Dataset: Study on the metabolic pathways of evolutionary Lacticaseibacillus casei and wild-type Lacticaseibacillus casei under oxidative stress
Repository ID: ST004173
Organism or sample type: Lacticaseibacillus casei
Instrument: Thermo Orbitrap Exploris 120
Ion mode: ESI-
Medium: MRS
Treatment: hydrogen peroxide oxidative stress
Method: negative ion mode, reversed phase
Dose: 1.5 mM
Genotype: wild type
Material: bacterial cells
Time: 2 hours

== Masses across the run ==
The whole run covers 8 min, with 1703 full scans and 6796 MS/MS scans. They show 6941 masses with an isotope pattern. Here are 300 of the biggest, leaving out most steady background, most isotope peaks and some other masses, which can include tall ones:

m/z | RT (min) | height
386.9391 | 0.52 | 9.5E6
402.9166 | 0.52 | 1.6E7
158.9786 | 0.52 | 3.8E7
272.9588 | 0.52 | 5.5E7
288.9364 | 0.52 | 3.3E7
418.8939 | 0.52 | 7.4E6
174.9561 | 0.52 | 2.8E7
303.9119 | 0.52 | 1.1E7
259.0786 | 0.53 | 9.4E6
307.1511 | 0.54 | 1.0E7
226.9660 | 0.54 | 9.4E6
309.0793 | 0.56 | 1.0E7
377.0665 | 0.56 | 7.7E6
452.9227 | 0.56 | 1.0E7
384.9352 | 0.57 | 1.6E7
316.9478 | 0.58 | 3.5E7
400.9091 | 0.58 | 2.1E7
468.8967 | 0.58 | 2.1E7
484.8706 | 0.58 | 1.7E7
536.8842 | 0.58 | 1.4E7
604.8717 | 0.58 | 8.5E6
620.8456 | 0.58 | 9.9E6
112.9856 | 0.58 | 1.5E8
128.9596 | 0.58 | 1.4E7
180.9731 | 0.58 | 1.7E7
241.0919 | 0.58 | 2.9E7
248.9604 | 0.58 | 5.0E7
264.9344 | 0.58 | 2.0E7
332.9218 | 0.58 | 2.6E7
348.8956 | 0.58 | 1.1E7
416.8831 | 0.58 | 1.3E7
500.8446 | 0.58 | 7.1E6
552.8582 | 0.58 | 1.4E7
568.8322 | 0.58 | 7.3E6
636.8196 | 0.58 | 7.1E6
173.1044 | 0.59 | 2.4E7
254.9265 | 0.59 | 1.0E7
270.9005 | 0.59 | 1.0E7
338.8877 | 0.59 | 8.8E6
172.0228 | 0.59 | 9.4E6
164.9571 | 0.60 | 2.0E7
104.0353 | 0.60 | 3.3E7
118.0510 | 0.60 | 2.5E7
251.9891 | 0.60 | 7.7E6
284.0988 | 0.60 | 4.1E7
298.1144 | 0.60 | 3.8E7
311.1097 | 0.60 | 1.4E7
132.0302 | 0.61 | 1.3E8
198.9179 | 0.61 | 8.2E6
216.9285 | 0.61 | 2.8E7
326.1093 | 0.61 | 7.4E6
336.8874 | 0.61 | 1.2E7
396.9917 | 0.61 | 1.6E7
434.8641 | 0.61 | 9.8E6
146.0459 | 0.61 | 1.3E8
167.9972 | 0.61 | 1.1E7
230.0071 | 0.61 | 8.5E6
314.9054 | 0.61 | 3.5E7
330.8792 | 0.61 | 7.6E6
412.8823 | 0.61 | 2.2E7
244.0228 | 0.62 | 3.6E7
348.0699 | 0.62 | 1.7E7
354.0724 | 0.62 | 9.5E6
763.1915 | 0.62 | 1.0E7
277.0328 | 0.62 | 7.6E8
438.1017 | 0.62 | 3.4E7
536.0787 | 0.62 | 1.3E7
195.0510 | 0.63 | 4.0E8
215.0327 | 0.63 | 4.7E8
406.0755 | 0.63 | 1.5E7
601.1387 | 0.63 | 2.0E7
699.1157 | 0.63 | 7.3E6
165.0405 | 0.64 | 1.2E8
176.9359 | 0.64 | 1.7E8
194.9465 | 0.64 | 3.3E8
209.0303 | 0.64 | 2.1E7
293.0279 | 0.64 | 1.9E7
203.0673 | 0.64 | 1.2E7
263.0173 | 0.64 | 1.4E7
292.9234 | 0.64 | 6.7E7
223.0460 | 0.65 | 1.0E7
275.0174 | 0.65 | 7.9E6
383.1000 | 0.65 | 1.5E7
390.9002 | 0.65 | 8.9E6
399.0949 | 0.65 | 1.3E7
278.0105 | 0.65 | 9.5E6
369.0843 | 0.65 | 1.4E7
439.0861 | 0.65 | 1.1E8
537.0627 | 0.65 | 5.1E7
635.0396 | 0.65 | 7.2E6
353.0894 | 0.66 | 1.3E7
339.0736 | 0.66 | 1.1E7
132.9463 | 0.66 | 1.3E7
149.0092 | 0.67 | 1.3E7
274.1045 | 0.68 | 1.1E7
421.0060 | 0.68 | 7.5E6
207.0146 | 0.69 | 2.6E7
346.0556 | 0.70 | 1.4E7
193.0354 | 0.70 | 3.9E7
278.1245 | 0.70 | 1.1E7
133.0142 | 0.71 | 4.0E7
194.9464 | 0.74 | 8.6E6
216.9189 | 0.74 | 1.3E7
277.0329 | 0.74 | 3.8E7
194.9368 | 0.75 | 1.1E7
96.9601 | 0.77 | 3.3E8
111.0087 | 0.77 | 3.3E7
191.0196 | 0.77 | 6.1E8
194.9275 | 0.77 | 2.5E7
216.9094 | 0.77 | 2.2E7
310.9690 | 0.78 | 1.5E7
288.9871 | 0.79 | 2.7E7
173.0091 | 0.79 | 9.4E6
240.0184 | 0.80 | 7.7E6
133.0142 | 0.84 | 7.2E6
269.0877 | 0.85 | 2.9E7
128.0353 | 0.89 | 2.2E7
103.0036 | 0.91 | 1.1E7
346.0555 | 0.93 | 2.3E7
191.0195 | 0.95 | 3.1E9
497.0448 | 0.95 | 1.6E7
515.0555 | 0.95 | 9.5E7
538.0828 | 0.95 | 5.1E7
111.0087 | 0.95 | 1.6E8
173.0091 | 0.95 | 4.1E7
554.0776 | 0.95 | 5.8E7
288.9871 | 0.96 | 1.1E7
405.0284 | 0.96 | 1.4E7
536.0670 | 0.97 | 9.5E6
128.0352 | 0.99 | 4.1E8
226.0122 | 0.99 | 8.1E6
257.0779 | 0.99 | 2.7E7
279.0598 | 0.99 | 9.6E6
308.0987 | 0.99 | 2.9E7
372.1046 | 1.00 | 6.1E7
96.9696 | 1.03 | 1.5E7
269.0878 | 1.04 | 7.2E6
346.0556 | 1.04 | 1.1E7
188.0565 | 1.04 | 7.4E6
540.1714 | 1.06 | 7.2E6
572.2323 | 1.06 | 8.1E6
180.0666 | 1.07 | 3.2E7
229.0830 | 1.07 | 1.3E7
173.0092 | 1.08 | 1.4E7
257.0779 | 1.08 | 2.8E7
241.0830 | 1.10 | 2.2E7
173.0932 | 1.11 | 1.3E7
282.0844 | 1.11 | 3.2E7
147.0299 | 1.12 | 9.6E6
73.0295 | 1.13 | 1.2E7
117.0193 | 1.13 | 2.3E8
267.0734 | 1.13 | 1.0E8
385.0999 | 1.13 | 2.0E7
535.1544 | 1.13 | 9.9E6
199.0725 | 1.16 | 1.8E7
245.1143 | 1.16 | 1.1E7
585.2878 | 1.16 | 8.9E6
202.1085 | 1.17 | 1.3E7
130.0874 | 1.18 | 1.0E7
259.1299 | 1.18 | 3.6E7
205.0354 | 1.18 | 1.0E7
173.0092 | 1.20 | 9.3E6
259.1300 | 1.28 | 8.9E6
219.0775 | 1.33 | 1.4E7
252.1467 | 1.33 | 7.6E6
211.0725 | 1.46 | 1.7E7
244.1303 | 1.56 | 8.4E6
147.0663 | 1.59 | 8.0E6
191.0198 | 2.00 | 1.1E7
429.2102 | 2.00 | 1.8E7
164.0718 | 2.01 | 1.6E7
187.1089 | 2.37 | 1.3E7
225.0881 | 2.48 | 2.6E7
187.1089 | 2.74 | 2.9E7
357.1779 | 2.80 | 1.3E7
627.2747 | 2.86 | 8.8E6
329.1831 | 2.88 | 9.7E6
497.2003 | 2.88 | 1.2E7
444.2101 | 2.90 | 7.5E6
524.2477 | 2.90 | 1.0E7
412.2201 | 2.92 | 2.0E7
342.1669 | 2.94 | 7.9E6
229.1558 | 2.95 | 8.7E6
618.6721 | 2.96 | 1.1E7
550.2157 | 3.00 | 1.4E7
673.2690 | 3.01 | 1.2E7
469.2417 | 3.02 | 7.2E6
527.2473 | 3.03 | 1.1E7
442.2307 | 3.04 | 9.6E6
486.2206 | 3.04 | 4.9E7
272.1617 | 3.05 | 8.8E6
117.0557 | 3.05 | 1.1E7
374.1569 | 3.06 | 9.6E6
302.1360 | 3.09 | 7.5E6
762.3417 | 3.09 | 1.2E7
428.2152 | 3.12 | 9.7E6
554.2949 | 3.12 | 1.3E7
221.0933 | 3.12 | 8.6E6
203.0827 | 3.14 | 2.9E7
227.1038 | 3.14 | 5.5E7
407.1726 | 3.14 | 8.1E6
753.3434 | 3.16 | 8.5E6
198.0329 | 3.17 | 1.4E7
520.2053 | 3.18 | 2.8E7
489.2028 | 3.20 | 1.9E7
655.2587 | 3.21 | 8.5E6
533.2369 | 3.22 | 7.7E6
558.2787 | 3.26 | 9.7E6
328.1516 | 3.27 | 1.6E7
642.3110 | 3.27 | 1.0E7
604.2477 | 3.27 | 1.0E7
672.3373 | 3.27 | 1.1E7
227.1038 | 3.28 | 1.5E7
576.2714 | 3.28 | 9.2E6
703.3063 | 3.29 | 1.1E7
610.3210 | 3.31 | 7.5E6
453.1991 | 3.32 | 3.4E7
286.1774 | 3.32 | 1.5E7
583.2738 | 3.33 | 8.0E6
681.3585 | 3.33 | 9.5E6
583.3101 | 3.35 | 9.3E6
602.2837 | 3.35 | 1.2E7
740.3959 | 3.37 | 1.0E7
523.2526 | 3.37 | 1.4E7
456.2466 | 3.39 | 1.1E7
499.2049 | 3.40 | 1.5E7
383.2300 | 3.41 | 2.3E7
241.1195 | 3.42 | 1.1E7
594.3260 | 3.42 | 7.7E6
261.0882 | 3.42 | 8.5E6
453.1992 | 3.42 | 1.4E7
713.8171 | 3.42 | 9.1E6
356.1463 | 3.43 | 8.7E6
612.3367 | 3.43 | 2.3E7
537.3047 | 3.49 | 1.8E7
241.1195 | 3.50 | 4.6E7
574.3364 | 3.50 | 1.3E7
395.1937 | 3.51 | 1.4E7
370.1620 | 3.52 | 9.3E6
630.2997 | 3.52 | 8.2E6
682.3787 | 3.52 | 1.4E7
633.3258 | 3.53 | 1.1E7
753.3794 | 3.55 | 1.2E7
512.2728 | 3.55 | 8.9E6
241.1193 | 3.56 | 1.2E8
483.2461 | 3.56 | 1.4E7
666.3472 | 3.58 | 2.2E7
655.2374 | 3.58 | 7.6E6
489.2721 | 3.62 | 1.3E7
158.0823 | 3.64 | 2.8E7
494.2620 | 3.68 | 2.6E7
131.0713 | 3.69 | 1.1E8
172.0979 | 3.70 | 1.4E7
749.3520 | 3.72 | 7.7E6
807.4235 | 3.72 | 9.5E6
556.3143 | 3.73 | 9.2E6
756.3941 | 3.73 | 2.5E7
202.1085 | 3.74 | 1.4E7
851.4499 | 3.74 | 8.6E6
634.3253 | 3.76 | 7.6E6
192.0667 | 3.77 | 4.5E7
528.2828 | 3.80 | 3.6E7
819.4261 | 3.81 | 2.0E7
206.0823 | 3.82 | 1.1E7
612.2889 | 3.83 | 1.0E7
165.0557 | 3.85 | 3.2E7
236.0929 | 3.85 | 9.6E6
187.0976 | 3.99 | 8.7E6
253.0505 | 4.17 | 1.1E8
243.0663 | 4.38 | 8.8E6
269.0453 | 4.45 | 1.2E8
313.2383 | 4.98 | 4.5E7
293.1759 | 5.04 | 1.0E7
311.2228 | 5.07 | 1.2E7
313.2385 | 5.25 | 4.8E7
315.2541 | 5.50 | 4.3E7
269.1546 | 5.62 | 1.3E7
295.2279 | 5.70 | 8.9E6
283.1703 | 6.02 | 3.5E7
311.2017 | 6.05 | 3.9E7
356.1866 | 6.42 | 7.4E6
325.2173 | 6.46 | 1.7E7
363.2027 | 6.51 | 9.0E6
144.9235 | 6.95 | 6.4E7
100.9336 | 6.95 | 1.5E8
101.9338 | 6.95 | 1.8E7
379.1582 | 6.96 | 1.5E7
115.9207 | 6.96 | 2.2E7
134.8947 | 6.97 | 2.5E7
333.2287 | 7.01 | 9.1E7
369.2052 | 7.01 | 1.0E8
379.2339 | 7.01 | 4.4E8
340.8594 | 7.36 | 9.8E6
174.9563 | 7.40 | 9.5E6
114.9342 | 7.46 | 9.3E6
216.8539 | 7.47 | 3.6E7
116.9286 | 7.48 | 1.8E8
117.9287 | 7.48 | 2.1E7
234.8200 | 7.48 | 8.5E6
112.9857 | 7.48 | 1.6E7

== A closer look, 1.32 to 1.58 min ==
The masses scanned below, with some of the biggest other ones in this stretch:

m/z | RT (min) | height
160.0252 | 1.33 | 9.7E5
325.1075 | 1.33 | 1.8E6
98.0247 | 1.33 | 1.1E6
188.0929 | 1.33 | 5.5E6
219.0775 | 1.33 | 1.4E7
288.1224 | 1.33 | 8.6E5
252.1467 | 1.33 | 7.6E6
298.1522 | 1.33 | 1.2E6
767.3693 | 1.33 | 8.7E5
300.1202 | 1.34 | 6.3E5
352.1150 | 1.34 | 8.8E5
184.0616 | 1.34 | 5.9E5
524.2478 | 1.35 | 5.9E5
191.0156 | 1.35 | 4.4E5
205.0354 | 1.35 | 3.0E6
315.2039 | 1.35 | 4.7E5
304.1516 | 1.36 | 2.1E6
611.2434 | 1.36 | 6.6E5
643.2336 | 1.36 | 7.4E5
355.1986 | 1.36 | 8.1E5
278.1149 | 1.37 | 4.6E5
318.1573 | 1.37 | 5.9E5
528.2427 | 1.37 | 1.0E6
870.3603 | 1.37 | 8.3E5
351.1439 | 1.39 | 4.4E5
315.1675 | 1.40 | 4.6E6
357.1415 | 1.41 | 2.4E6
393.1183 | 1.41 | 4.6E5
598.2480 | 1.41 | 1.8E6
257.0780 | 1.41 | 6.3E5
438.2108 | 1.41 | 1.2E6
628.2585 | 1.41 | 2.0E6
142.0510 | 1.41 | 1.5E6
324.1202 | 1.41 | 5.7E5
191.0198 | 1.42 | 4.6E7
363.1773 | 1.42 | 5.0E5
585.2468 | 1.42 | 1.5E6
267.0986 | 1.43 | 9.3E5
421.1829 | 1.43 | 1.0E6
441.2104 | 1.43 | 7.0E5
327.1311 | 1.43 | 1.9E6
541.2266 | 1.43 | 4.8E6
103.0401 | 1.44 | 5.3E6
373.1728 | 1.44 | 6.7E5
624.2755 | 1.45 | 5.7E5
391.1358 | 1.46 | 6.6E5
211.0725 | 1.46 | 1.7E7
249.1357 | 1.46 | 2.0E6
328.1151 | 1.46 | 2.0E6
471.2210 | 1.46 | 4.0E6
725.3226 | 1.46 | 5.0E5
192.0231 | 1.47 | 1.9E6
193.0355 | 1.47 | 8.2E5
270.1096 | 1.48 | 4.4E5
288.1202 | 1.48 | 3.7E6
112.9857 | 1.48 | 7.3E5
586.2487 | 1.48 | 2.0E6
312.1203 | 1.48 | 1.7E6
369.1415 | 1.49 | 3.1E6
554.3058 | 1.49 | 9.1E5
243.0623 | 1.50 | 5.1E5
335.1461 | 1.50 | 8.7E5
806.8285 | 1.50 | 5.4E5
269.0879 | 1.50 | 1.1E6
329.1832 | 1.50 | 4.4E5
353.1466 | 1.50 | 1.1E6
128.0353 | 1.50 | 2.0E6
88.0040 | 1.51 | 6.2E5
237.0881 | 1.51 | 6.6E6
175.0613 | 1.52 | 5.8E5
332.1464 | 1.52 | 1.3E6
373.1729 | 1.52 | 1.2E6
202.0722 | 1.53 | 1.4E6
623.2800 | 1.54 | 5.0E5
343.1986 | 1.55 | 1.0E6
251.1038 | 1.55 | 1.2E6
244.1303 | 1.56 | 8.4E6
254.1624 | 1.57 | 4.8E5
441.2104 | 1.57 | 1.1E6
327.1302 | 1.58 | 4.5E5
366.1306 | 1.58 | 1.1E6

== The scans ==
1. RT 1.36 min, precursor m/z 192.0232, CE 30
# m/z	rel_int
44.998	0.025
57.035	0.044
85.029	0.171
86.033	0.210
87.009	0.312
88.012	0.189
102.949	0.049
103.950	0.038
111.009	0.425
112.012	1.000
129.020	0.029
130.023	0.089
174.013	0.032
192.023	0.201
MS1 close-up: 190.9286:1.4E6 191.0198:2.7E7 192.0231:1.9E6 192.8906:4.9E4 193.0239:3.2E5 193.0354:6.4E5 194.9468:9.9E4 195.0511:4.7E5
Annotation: Ion formula C6H7O7-; adduct and structure open. What was isolated is the M+1 isotope of that ion.

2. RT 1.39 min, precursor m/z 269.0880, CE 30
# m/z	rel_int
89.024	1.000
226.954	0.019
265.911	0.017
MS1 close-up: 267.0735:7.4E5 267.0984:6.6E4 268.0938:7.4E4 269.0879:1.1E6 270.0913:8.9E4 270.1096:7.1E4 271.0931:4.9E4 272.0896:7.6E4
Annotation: Ion formula C9H17O9-; adduct and structure open. Confidence 0.93.
Peak formulas, by exact mass: 89.024 C3H5O3-

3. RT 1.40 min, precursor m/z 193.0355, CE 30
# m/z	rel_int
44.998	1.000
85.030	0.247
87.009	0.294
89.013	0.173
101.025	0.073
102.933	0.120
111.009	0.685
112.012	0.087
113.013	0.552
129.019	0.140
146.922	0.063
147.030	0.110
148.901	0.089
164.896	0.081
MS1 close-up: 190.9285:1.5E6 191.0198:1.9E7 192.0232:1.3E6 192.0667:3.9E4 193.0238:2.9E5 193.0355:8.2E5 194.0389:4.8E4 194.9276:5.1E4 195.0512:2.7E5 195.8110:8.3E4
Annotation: Ion formula C6H9O7-; adduct and structure open. Confidence 1.00.
Peak formulas, by exact mass: 44.998 CHO2- | 85.030 C4H5O2- | 87.009 C3H3O3- | 101.025 C4H5O3- loss of C2H4O4 | 111.009 C5H3O3- | 129.019 C5H5O4- loss of CH2O2 + H2O | 147.030 C5H7O5- loss of CH2O2

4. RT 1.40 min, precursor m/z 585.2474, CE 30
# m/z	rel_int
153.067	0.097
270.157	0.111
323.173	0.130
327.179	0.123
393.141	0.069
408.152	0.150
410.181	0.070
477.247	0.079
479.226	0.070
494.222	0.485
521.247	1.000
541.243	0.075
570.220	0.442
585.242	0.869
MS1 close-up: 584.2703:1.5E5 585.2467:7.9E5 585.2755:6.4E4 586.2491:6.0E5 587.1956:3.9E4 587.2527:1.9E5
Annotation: By mass alone: 153.067 C7H9N2O2-.

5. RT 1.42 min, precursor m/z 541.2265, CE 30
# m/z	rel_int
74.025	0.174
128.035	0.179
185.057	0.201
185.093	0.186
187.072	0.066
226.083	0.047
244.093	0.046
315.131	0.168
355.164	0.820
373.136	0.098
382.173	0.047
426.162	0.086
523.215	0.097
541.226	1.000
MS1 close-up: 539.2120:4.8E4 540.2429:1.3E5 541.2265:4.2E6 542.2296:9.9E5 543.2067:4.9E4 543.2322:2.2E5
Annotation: Ion formula C22H33N6O10-; adduct and structure open. Confidence 0.99.
Peak formulas, by exact mass: 74.025 C2H4NO2- | 128.035 C5H6NO3- | 185.093 C8H13N2O3- | 187.072 C7H11N2O4- | 226.083 C9H12N3O4- | 315.131 C12H19N4O6- | 355.164 C17H25NO7-• | 373.136 C14H21N4O8- | 523.215 C22H31N6O9- loss of H2O | 541.226 C22H33N6O10- (precursor)

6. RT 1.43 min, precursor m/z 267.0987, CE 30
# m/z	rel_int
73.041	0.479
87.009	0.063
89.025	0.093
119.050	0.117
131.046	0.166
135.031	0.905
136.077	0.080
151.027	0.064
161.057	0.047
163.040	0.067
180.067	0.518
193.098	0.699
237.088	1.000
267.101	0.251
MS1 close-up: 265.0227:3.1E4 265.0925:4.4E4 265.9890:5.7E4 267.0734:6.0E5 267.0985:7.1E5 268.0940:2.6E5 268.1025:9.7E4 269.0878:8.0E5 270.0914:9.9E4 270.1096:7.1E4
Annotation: Ion formula C12H15N2O5-; adduct and structure open. Confidence 1.00. Likely class: Carboxylic acids and derivatives. Possibly formed in the source.
Peak formulas, by exact mass: 73.041 C2H5N2O- | 87.009 C3H3O3- | 89.025 C3H5O3- | 119.050 C8H7O- | 131.046 C4H7N2O3- | 136.077 C8H10NO- | 161.057 C5H9N2O4- | 163.040 C9H7O3- | 180.067 C9H10NO3- loss of C3H5NO2 | 193.098 C10H13N2O2- loss of C2H2O3 | 237.088 C11H13N2O4- loss of CH2O | 267.101 C12H15N2O5- (precursor)

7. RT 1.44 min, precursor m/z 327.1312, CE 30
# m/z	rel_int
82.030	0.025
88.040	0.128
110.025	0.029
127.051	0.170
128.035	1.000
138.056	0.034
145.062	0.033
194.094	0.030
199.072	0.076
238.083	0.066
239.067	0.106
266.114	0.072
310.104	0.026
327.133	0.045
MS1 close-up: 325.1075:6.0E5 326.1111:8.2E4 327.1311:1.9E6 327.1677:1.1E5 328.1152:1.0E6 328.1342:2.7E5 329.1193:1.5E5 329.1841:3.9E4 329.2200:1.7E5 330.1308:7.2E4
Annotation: Ion formula C13H19N4O6-; adduct and structure open. Confidence 0.97.
Peak formulas, by exact mass: 88.040 C3H6NO2- | 127.051 C5H7N2O2- | 128.035 C5H6NO3- | 199.072 C8H11N2O4- | 238.083 C10H12N3O4- loss of C3H7NO2 | 239.067 C10H11N2O5- loss of C3H8N2O | 266.114 C12H16N3O4- loss of CH3NO2 | 327.133 C13H19N4O6- (precursor)
Possible structures for C13H20N4O6 [M-H]- (probability): 0.10 Eisenin, CC(NC(=O)C(CCC(N)=O)NC(=O)C1CCC(=O)N1)C(=O)O | 0.90 something else

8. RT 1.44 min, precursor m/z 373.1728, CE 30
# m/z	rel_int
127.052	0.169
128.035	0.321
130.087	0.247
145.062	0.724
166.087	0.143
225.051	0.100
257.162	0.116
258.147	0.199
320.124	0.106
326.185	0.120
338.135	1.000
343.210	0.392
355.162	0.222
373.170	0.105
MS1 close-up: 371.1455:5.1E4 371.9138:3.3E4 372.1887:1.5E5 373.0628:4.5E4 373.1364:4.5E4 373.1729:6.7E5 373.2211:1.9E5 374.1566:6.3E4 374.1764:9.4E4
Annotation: Ion formula C15H25N4O7-; adduct and structure open. Confidence 1.00. Likely class: Polypeptides.
Peak formulas, by exact mass: 127.052 C5H7N2O2- | 128.035 C5H6NO3- | 130.087 C6H12NO2- | 145.062 C5H9N2O3- | 166.087 C9H12NO2- | 225.051 C9H9N2O5- | 257.162 C11H21N4O3- | 338.135 C15H20N3O6- loss of H2O + NH3 | 355.162 C15H23N4O6- loss of H2O | 373.170 C15H25N4O7- (precursor)

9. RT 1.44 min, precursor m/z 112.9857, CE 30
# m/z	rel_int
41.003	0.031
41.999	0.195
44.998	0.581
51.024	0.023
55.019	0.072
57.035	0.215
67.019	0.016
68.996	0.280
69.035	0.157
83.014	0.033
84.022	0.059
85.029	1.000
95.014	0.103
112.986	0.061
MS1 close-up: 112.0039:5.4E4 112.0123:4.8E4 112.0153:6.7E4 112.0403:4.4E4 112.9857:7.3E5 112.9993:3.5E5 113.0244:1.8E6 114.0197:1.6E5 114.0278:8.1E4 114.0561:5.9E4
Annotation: Ion formula C2F3O2-; adduct and structure open. Some main peaks are unassigned, so the spectrum may be mixed. The spectrum may be mixed.

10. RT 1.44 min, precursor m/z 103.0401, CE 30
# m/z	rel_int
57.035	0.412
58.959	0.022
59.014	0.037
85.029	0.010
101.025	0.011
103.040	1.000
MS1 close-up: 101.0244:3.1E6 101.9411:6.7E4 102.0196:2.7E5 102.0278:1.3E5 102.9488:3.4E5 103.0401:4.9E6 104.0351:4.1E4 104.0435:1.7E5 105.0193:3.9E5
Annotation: Ion formula C4H7O3-; adduct and structure open. Confidence 1.00.
Peak formulas, by exact mass: 57.035 C3H5O- loss of CH2O2 | 59.014 C2H3O2- loss of C2H4O | 103.040 C4H7O3- (precursor)

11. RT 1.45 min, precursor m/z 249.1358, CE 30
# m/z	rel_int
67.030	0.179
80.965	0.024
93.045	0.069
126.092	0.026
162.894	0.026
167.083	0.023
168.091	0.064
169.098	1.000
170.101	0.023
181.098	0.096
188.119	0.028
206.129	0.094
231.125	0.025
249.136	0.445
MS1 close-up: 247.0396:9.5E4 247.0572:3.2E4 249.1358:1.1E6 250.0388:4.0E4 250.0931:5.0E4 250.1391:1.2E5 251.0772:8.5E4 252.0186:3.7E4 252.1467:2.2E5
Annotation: Tentatively Cyclo(histidyl-leucyl), CC(C)CC1NC(=O)C(Cc2cnc[nH]2)NC1=O or a related isomer (C12H18N4O2, [M-H]-). Confidence 0.66. Likely class: Carboxylic acids and derivatives.
Peak formulas, by exact mass: 67.030 C3H3N2- | 93.045 C5H5N2- | 169.098 C8H13N2O2- loss of C4H4N2 | 181.098 C9H13N2O2- loss of C3H4N2 | 206.129 C11H16N3O- loss of HNCO | 249.136 C12H17N4O2- (precursor)

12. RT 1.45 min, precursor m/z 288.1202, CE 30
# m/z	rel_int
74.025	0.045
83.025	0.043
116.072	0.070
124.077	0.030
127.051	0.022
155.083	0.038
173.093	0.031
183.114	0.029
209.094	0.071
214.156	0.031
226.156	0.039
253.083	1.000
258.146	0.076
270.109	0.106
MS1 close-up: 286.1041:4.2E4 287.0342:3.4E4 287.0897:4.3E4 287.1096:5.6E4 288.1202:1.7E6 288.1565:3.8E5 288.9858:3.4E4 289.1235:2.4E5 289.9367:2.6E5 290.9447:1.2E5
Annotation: Tentatively Asp-Gly-Val, CC(C)C(NC(=O)CNC(=O)C(N)CC(=O)O)C(=O)O or a related isomer (C11H19N3O6, [M-H]-). Confidence 0.67. Likely class: Polypeptides.
Peak formulas, by exact mass: 74.025 C2H4NO2- | 83.025 C3H3N2O- | 116.072 C5H10NO2- | 209.094 C10H13N2O3- loss of CH5NO3 | 253.083 C11H13N2O5- loss of H2O + NH3 | 270.109 C11H16N3O5- loss of H2O

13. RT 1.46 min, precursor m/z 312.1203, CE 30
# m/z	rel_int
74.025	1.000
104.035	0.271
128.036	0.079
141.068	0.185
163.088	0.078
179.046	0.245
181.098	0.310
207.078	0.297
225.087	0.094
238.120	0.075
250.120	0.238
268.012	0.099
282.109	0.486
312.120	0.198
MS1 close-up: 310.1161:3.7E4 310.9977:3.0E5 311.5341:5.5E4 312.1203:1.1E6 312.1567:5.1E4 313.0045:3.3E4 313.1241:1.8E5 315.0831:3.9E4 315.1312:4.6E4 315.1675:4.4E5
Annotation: Ion C13H18N3O6-, likely [M-H]- of C13H19N3O6; structure open. Confidence 0.99.
Peak formulas, by exact mass: 74.025 C2H4NO2- | 104.035 C3H6NO3- | 128.036 C5H6NO3- | 141.068 C6H9N2O2- | 163.088 C9H11N2O- | 179.046 C8H7N2O3- | 181.098 C9H13N2O2- | 207.078 C10H11N2O3- | 225.087 C10H13N2O4- loss of C3H5NO2 | 238.120 C11H16N3O3- loss of C2H2O3 | 250.120 C12H16N3O3- loss of CH2O3 | 282.109 C12H16N3O5- loss of CH2O | 312.120 C13H18N3O6- (precursor)
Possible structures for C13H19N3O6 [M-H]- (probability): 0.14 O=C1CCC(C(=O)N2CCCC2C(=O)NC(CO)C(=O)O)N1 (in silico) | 0.06 O=C(CCC1NC(=O)C2CCCN2C1=O)NC(CO)C(=O)O (in silico) | 0.80 something else

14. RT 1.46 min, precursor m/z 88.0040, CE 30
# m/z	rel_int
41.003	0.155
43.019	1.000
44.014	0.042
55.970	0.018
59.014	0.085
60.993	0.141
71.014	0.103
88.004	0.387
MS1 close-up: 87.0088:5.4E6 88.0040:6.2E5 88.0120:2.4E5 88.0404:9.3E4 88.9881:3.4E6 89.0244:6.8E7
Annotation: Ion formula C2H2NO3-; adduct and structure open. Some main peaks are unassigned, so the spectrum may be mixed.

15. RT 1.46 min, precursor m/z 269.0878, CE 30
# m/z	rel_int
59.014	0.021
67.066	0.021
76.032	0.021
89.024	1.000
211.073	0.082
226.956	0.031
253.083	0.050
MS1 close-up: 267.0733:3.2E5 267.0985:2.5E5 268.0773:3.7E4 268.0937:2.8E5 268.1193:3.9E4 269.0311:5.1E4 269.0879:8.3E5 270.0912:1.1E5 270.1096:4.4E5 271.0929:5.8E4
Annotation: Ion formula C9H17O9-; adduct and structure open. Confidence 0.99.
Peak formulas, by exact mass: 89.024 C3H5O3-

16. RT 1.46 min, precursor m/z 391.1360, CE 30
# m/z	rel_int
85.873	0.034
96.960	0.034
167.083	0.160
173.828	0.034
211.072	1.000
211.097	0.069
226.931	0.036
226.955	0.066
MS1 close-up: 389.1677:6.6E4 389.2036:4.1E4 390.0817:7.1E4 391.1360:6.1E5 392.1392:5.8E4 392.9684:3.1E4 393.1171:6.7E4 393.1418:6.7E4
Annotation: Tentative composition C15H23N2O10-. Confidence 0.83. Likely class: Carboxylic acids and derivatives.
Peak formulas, by exact mass: 167.083 C8H11N2O2- | 211.072 C9H11N2O4- | 211.097 C11H15O4-

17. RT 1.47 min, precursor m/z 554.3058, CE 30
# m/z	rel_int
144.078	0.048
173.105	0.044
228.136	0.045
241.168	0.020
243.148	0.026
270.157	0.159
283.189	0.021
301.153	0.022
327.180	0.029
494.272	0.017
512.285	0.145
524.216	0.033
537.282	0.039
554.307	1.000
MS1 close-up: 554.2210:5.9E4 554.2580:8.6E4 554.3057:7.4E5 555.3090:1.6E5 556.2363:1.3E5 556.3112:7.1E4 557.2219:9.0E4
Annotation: Ion C23H40N9O7-, likely [M-H]- of C23H41N9O7; structure open. Confidence 0.99. Likely class: Polypeptides.
Peak formulas, by exact mass: 144.078 C5H10N3O2- | 173.105 C6H13N4O2- | 228.136 C10H18N3O3- | 241.168 C11H21N4O2- | 270.157 C11H20N5O3- | 283.189 C12H23N6O2- | 301.153 C13H17N8O- | 494.272 C22H36N7O6- loss of CH4N2O | 512.285 C22H38N7O7- loss of CH2N2 | 554.307 C23H40N9O7- (precursor)

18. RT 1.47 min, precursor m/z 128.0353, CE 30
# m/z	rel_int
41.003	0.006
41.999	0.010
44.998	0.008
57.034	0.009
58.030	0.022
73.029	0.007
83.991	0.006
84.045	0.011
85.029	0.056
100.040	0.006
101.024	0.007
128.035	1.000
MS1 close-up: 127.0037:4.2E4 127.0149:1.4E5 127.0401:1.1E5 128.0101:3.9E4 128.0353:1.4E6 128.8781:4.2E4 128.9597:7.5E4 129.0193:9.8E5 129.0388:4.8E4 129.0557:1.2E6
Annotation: Ion formula C5H6NO3-; adduct and structure open. Possibly formed in the source. Confidence 1.00.
Peak formulas, by exact mass: 41.003 C2HO- loss of C3H5NO2 | 41.999 CNO- loss of C4H6O2 | 44.998 CHO2- loss of C4H5NO | 57.034 C3H5O- loss of C2HNO2 | 58.030 C2H4NO- loss of C3H2O2 | 73.029 C3H5O2- loss of C2HNO | 84.045 C4H6NO- loss of CO2 | 85.029 C4H5O2- loss of HNCO | 100.040 C4H6NO2- loss of CO | 101.024 C4H5O3- loss of HCN | 128.035 C5H6NO3- (precursor)

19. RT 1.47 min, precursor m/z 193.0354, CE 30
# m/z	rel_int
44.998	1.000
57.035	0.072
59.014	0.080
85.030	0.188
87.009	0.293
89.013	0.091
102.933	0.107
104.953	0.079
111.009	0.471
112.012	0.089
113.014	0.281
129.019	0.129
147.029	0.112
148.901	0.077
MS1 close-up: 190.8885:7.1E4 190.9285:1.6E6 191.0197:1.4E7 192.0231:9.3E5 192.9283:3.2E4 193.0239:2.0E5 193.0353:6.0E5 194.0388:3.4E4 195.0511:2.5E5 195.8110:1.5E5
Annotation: Ion formula C6H9O7-; adduct and structure open. Confidence 1.00.
Peak formulas, by exact mass: 44.998 CHO2- | 57.035 C3H5O- | 59.014 C2H3O2- | 85.030 C4H5O2- | 87.009 C3H3O3- | 111.009 C5H3O3- | 129.019 C5H5O4- loss of CH2O2 + H2O | 147.029 C5H7O5- loss of CH2O2

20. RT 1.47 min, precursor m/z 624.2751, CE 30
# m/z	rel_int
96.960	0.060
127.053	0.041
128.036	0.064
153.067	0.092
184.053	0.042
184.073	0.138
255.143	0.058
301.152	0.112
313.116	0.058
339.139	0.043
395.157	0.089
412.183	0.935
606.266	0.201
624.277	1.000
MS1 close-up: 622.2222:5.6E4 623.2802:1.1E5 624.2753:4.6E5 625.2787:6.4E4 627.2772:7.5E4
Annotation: Neutral losses: H2O to 606.266. By mass alone: 153.067 C7H9N2O2-, 128.036 C5H6NO3-.

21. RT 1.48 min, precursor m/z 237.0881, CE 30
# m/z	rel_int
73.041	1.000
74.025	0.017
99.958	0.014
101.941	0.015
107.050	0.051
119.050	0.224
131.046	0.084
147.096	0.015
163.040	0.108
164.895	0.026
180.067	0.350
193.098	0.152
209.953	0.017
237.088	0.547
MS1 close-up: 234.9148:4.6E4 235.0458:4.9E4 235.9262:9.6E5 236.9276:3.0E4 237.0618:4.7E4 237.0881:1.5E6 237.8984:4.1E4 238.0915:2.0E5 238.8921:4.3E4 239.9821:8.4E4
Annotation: [M-H]- of Gly-Tyr (C11H14N2O4); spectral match. NCC(O)=NC(Cc1ccc(O)cc1)C(=O)O. Compound class: Organic acids and derivatives / Carboxylic acids and derivatives.
Peak formulas, by exact mass: 73.041 C2H5N2O- | 74.025 C2H4NO2- glycinate | 107.050 C7H7O- from *Cc1ccc(O)cc1 | 119.050 C8H7O- | 131.046 C4H7N2O3- from *C(N=C(O)CN)C(=O)O | 163.040 C9H7O3- from *C(Cc1ccc(O)cc1)C(=O)O | 180.067 C9H10NO3- loss of C2H3NO | 193.098 C10H13N2O2- loss of CO2 | 237.088 C11H13N2O4- (precursor)

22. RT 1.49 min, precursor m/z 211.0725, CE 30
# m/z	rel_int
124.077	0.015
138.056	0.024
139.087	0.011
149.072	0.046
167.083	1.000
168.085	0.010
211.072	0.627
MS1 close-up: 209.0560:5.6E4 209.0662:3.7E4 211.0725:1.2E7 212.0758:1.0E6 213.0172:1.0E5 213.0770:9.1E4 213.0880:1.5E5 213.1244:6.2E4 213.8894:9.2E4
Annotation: Ion formula C9H11N2O4-; adduct and structure open. Confidence 1.00.
Peak formulas, by exact mass: 149.072 C8H9N2O- loss of CH2O3 | 167.083 C8H11N2O2- loss of CO2 | 211.072 C9H11N2O4- (precursor)

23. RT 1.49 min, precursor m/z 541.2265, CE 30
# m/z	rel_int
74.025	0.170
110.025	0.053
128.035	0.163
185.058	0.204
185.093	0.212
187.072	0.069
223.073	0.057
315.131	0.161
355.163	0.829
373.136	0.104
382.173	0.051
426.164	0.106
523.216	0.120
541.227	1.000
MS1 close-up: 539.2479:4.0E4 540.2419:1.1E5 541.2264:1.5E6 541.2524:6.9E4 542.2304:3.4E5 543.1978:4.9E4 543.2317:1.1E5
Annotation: Ion formula C22H33N6O10-; adduct and structure open. Confidence 0.99.
Peak formulas, by exact mass: 74.025 C2H4NO2- | 110.025 C5H4NO2- | 128.035 C5H6NO3- | 185.093 C8H13N2O3- | 187.072 C7H11N2O4- | 315.131 C12H19N4O6- | 355.163 C15H23N4O6- | 373.136 C14H21N4O8- | 382.173 C16H24N5O6- | 426.164 C17H24N5O8- | 523.216 C22H31N6O9- loss of H2O | 541.227 C22H33N6O10- (precursor)

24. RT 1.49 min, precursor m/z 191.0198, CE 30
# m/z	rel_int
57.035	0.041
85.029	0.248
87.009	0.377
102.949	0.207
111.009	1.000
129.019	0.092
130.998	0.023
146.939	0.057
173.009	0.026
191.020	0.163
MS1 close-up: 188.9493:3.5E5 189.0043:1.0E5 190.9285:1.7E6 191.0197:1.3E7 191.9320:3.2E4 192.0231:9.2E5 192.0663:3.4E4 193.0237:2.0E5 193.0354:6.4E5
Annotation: Level 2: Citric acid | C6H8O7 | [M-H]- | OC(=O)CC(O)(CC(=O)O)C(=O)O. (Organic acids and derivatives / Carboxylic acids and derivatives).
Peak formulas, by exact mass: 57.035 C3H5O- | 85.029 C4H5O2- | 87.009 C3H3O3- | 111.009 C5H3O3- loss of CH4O4 | 129.019 C5H5O4- loss of CH2O3 | 173.009 C6H5O6- loss of H2O | 191.020 C6H7O7- (precursor)

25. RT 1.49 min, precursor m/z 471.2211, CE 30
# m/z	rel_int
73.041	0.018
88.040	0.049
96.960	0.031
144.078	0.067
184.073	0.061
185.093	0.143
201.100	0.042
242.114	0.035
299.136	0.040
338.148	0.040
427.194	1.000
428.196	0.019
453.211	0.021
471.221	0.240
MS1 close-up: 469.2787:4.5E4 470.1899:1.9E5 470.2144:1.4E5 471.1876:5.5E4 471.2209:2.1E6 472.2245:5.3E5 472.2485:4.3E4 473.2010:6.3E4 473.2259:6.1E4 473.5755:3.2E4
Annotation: Ion C19H31N6O8-, likely [M-H]- of C19H32N6O8; structure open. Confidence 0.99. Likely class: Polypeptides.
Peak formulas, by exact mass: 88.040 C3H6NO2- | 144.078 C5H10N3O2- | 184.073 C7H10N3O3- | 185.093 C8H13N2O3- | 201.100 C7H13N4O3- | 338.148 C14H20N5O5- | 427.194 C17H27N6O7- loss of C2H4O | 471.221 C19H31N6O8- (precursor)

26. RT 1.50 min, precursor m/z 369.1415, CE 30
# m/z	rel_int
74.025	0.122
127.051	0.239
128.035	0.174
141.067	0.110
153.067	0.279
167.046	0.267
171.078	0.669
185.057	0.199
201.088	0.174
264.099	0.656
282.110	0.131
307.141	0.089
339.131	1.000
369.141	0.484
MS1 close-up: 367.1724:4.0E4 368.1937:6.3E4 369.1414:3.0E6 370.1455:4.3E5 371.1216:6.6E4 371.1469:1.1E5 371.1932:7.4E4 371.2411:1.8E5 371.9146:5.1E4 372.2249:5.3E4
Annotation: Ion C15H21N4O7-, likely [M-H]- of C15H22N4O7; structure open. Confidence 1.00. Likely class: Polypeptides.
Peak formulas, by exact mass: 74.025 C2H4NO2- | 127.051 C5H7N2O2- | 128.035 C5H6NO3- | 141.067 C6H9N2O2- | 153.067 C7H9N2O2- | 167.046 C7H7N2O3- | 171.078 C7H11N2O3- | 185.057 C7H9N2O4- | 201.088 C8H13N2O4- | 264.099 C12H14N3O4- | 282.110 C12H16N3O5- loss of C3H5NO2 | 307.141 C14H19N4O4- loss of CH2O3 | 339.131 C14H19N4O6- loss of CH2O | 369.141 C15H21N4O7- (precursor)
Possible structures for C15H22N4O7 [M-H]- (probability): 0.22 O=C1CCC(C(=O)NCC(=O)N2CCCC2C(=O)NC(CO)C(=O)O)N1 (in silico) | 0.78 something else

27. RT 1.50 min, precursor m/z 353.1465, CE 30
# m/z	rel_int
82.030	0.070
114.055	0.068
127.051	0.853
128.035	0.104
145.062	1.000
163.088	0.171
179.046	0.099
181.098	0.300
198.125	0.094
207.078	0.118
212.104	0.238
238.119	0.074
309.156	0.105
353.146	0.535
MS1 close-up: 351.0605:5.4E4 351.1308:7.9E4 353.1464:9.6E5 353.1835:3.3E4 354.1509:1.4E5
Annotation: Ion C15H21N4O6-, likely [M-H]- of C15H22N4O6; structure open. Confidence 1.00.
Peak formulas, by exact mass: 82.030 C4H4NO- | 114.055 C5H8NO2- | 127.051 C5H7N2O2- | 128.035 C5H6NO3- | 145.062 C5H9N2O3- | 163.088 C9H11N2O- | 179.046 C8H7N2O3- | 181.098 C9H13N2O2- | 198.125 C9H16N3O2- | 207.078 C10H11N2O3- | 212.104 C9H14N3O3- | 238.119 C11H16N3O3- | 309.156 C14H21N4O4- loss of CO2 | 353.146 C15H21N4O6- (precursor)
Possible structures for C15H22N4O6 [M-H]- (probability): 0.21 NC(=O)CCC(NC(=O)C1CCCN1C(=O)C1CCC(=O)N1)C(=O)O (in silico) | 0.79 something else

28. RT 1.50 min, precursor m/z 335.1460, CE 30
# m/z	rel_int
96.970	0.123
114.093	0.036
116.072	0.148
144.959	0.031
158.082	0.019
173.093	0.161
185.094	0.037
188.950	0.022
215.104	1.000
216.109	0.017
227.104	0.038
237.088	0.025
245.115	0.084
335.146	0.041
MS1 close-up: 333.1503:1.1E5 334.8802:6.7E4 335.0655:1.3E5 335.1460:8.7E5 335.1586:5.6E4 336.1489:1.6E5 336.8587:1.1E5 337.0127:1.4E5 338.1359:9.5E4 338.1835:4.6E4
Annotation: Ion formula C13H23N2O8-; adduct and structure open. Confidence 0.99. Likely class: Carboxylic acids and derivatives.
Peak formulas, by exact mass: 116.072 C5H10NO2- | 173.093 C7H13N2O3- | 215.104 C9H15N2O4- | 245.115 C10H17N2O5- loss of C3H6O3 | 335.146 C13H23N2O8- (precursor)

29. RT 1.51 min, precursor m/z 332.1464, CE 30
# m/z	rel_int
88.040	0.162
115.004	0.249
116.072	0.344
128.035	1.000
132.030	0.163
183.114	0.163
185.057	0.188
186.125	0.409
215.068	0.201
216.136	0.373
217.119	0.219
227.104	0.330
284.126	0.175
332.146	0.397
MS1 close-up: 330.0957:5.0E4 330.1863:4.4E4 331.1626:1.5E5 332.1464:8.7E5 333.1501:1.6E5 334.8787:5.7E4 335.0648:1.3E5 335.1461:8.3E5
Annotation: Tentatively Ser-Glu-Val, CC(C)C(NC(=O)C(CCC(=O)O)NC(=O)C(N)CO)C(=O)O or a related isomer (C13H23N3O7, [M-H]-). Confidence 0.51.
Peak formulas, by exact mass: 88.040 C3H6NO2- | 115.004 C4H3O4- | 116.072 C5H10NO2- | 128.035 C5H6NO3- | 132.030 C4H6NO4- | 183.114 C9H15N2O2- | 185.057 C7H9N2O4- | 186.125 C8H16N3O2- | 215.068 C8H11N2O5- | 216.136 C9H18N3O3- | 217.119 C9H17N2O4- | 227.104 C10H15N2O4- | 284.126 C12H18N3O5- loss of CH4O2 | 332.146 C13H22N3O7- (precursor)
Possible structures for C13H23N3O7 [M-H]- (probability): 0.37 Ser-Glu-Val, CC(C)C(NC(=O)C(CCC(=O)O)NC(=O)C(N)CO)C(=O)O | 0.04 Val-Glu-Ser, CC(C)C(N)C(=O)NC(CCC(=O)O)C(=O)NC(CO)C(=O)O | 0.59 something else

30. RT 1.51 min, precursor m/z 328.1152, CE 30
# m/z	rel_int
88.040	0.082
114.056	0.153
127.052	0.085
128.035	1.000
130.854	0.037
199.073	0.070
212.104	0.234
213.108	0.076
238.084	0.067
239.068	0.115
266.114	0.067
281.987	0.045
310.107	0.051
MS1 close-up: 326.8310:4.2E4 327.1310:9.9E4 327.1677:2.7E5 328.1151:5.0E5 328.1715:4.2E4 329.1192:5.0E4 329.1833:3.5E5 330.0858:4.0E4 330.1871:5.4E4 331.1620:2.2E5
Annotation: Ion C13H18N3O7-, likely [M-H]- of C13H19N3O7; structure open. Confidence 0.98.
Peak formulas, by exact mass: 88.040 C3H6NO2- | 114.056 C5H8NO2- | 127.052 C5H7N2O2- | 128.035 C5H6NO3- | 199.073 C8H11N2O4- | 212.104 C9H14N3O3- | 238.084 C10H12N3O4- loss of C3H6O3 | 239.068 C10H11N2O5- loss of C3H7NO2 | 266.114 C12H16N3O4- loss of CH2O3
Possible structures for C13H19N3O7 [M-H]- (probability): 0.11 CC(NC(=O)C(CCC(=O)O)NC(=O)C1CCC(=O)N1)C(=O)O (in silico) | 0.89 something else

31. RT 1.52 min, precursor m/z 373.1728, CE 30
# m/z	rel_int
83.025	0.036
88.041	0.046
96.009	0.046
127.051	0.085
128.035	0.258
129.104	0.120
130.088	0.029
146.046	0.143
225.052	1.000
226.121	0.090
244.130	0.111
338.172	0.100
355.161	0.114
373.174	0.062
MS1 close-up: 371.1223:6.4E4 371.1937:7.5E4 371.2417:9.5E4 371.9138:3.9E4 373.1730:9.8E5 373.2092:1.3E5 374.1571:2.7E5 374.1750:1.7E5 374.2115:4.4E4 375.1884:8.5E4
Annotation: Ion formula C15H25N4O7-; adduct and structure open. Confidence 1.00. Likely class: Polypeptides.
Peak formulas, by exact mass: 88.041 C3H6NO2- | 96.009 C4H2NO2- | 127.051 C5H7N2O2- | 128.035 C5H6NO3- | 129.104 C6H13N2O- | 146.046 C5H8NO4- | 225.052 C9H9N2O5- | 226.121 C10H16N3O3- | 244.130 C10H18N3O4- | 373.174 C15H25N4O7- (precursor)

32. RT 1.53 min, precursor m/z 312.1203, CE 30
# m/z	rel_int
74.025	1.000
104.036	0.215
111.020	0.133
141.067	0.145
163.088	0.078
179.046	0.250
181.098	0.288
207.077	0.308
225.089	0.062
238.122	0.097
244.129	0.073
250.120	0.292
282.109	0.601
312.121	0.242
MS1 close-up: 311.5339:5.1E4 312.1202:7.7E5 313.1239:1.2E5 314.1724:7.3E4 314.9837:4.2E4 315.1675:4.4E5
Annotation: Ion C13H18N3O6-, likely [M-H]- of C13H19N3O6; structure open. Confidence 0.99.
Peak formulas, by exact mass: 74.025 C2H4NO2- | 104.036 C3H6NO3- | 111.020 C4H3N2O2- | 141.067 C6H9N2O2- | 163.088 C9H11N2O- | 179.046 C8H7N2O3- | 181.098 C9H13N2O2- | 207.077 C10H11N2O3- | 225.089 C10H13N2O4- loss of C3H5NO2 | 250.120 C12H16N3O3- loss of CH2O3 | 282.109 C12H16N3O5- loss of CH2O | 312.121 C13H18N3O6- (precursor)
Possible structures for C13H19N3O6 [M-H]- (probability): 0.14 O=C1CCC(C(=O)N2CCCC2C(=O)NC(CO)C(=O)O)N1 (in silico) | 0.06 O=C(CCC1NC(=O)C2CCCN2C1=O)NC(CO)C(=O)O (in silico) | 0.80 something else

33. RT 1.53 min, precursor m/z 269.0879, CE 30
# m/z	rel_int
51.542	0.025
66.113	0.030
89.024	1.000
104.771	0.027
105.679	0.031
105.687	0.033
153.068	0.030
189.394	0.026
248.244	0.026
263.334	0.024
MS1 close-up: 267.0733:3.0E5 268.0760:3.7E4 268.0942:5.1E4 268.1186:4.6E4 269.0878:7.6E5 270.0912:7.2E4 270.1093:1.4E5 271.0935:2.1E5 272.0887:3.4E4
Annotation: Ion formula C9H17O9-; adduct and structure open. Confidence 0.92.
Peak formulas, by exact mass: 89.024 C3H5O3-

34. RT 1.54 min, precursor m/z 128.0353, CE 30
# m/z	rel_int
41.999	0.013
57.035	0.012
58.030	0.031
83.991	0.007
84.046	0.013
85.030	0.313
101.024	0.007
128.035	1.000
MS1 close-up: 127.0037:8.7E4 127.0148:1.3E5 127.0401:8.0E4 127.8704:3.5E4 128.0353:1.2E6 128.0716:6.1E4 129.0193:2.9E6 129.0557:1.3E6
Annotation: Ion formula C5H6NO3-; adduct and structure open. Confidence 1.00.
Peak formulas, by exact mass: 41.999 CNO- loss of C4H6O2 | 58.030 C2H4NO- loss of C3H2O2 | 84.046 C4H6NO- loss of CO2 | 85.030 C4H5O2- loss of HNCO | 128.035 C5H6NO3- (precursor)

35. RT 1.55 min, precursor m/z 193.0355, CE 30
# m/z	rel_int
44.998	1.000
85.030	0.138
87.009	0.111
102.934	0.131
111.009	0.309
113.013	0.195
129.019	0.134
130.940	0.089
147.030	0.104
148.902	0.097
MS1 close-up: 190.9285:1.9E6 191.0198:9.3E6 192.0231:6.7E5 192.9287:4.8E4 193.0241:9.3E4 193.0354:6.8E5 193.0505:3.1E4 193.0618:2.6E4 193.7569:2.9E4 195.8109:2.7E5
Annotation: Ion formula C6H9O7-; adduct and structure open. Confidence 1.00.
Peak formulas, by exact mass: 44.998 CHO2- | 85.030 C4H5O2- | 87.009 C3H3O3- | 111.009 C5H3O3- | 129.019 C5H5O4- loss of CH2O2 + H2O | 147.030 C5H7O5- loss of CH2O2

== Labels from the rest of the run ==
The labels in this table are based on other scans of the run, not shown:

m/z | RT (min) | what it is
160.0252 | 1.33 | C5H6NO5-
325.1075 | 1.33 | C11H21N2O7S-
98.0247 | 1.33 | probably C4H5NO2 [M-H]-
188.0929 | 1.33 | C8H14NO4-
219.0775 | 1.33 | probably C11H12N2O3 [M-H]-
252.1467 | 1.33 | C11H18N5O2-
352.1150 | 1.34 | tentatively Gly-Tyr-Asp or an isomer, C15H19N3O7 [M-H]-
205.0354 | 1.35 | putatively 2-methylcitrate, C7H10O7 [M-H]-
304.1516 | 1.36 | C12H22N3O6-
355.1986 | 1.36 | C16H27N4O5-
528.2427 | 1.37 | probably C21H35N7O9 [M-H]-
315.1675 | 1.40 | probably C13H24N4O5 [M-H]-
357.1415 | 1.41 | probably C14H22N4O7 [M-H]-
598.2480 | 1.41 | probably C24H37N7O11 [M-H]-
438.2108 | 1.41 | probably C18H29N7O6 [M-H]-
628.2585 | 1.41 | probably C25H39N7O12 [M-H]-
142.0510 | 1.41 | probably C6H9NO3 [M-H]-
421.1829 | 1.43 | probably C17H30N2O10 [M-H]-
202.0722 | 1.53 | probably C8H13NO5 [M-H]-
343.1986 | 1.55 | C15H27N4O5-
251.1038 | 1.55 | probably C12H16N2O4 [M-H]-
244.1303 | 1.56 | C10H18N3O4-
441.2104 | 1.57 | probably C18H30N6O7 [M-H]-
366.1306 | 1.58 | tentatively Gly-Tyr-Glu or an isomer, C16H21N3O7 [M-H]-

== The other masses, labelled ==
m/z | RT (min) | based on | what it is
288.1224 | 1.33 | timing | probably [M+Cl]- of the molecule that gives 252.1467 (C11H19N5O2)
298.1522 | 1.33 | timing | probably [M+HCOO]- of the molecule that gives 252.1467 (C11H19N5O2)
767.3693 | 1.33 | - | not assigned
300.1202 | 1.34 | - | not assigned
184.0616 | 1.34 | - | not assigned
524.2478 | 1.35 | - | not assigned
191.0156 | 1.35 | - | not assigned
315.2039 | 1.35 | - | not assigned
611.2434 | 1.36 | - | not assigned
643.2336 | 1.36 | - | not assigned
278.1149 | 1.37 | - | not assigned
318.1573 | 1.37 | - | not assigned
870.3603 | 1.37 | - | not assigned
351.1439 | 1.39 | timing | probably [M+Cl]- of the molecule that gives 315.1675 (C13H24N4O5)
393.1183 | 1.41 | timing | probably [M+Cl]- of the molecule that gives 357.1415 (C14H22N4O7)
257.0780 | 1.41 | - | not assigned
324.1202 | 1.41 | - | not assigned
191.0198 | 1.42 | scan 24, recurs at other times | putatively Citric acid, C6H8O7 [M-H]- (perhaps background, or a peak's tail)
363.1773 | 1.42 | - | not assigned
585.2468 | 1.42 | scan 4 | not assigned
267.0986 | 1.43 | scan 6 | C12H15N2O5-
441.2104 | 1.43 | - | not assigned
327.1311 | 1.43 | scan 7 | C13H19N4O6-
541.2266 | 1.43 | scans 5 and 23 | C22H33N6O10-
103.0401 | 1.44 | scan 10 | C4H7O3-
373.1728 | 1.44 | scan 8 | C15H25N4O7-
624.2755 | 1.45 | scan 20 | not assigned
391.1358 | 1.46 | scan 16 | tentatively C15H23N2O10-
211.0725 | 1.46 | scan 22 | C9H11N2O4-
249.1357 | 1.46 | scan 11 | tentatively Cyclo(histidyl-leucyl) or an isomer, C12H18N4O2 [M-H]-
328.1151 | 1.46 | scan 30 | probably C13H19N3O7 [M-H]-
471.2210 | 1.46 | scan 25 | probably C19H32N6O8 [M-H]-
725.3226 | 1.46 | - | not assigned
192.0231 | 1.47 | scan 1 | perhaps an isotope peak of C6H7O7-
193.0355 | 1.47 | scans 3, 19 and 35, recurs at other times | C6H9O7- (perhaps background, or a peak's tail)
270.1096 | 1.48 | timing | probably [M-H-H2O]- of the molecule that gives 288.1202 (tentatively Asp-Gly-Val or an isomer)
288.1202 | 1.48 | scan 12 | tentatively Asp-Gly-Val or an isomer, C11H19N3O6 [M-H]-
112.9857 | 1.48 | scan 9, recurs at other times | probably C2F3O2- (the spectrum may be mixed) (perhaps background, or a peak's tail)
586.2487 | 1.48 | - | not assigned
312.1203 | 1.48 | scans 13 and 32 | probably C13H19N3O6 [M-H]-
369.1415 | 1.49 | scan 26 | probably C15H22N4O7 [M-H]-
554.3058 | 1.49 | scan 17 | probably C23H41N9O7 [M-H]-
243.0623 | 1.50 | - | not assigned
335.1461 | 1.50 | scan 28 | C13H23N2O8-
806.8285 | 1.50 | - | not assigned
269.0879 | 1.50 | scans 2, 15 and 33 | C9H17O9-
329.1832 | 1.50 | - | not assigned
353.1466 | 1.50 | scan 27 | probably C15H22N4O6 [M-H]-
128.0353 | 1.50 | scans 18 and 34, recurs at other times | C5H6NO3- (perhaps background, or a peak's tail)
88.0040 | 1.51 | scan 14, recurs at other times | probably C2H2NO3- (the spectrum may be mixed) (perhaps background, or a peak's tail)
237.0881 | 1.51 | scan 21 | putatively Gly-Tyr, C11H14N2O4 [M-H]-
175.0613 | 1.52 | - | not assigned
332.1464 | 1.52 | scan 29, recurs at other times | tentatively Ser-Glu-Val or an isomer, C13H23N3O7 [M-H]- (perhaps background, or a peak's tail)
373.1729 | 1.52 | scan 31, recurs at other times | C15H25N4O7- (perhaps background, or a peak's tail)
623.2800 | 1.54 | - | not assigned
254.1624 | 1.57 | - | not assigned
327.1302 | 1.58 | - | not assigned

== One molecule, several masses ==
- At 1.33 min, 3 masses probably come from one molecule, C11H19N5O2: 252.1467 [M-H]-, 298.1522 [M+HCOO]- and 288.1224 [M+Cl]-.
- At 1.40 min, 2 masses probably come from one molecule, C13H24N4O5: 315.1675 [M-H]- and 351.1439 [M+Cl]-.
- At 1.41 min, 2 masses probably come from one molecule, C14H22N4O7: 357.1415 [M-H]- and 393.1183 [M+Cl]-.
- At 1.48 min, 2 masses probably come from one molecule, tentatively Asp-Gly-Val or an isomer (C11H19N3O6): 288.1202 [M-H]- and 270.1096 [M-H-H2O]-.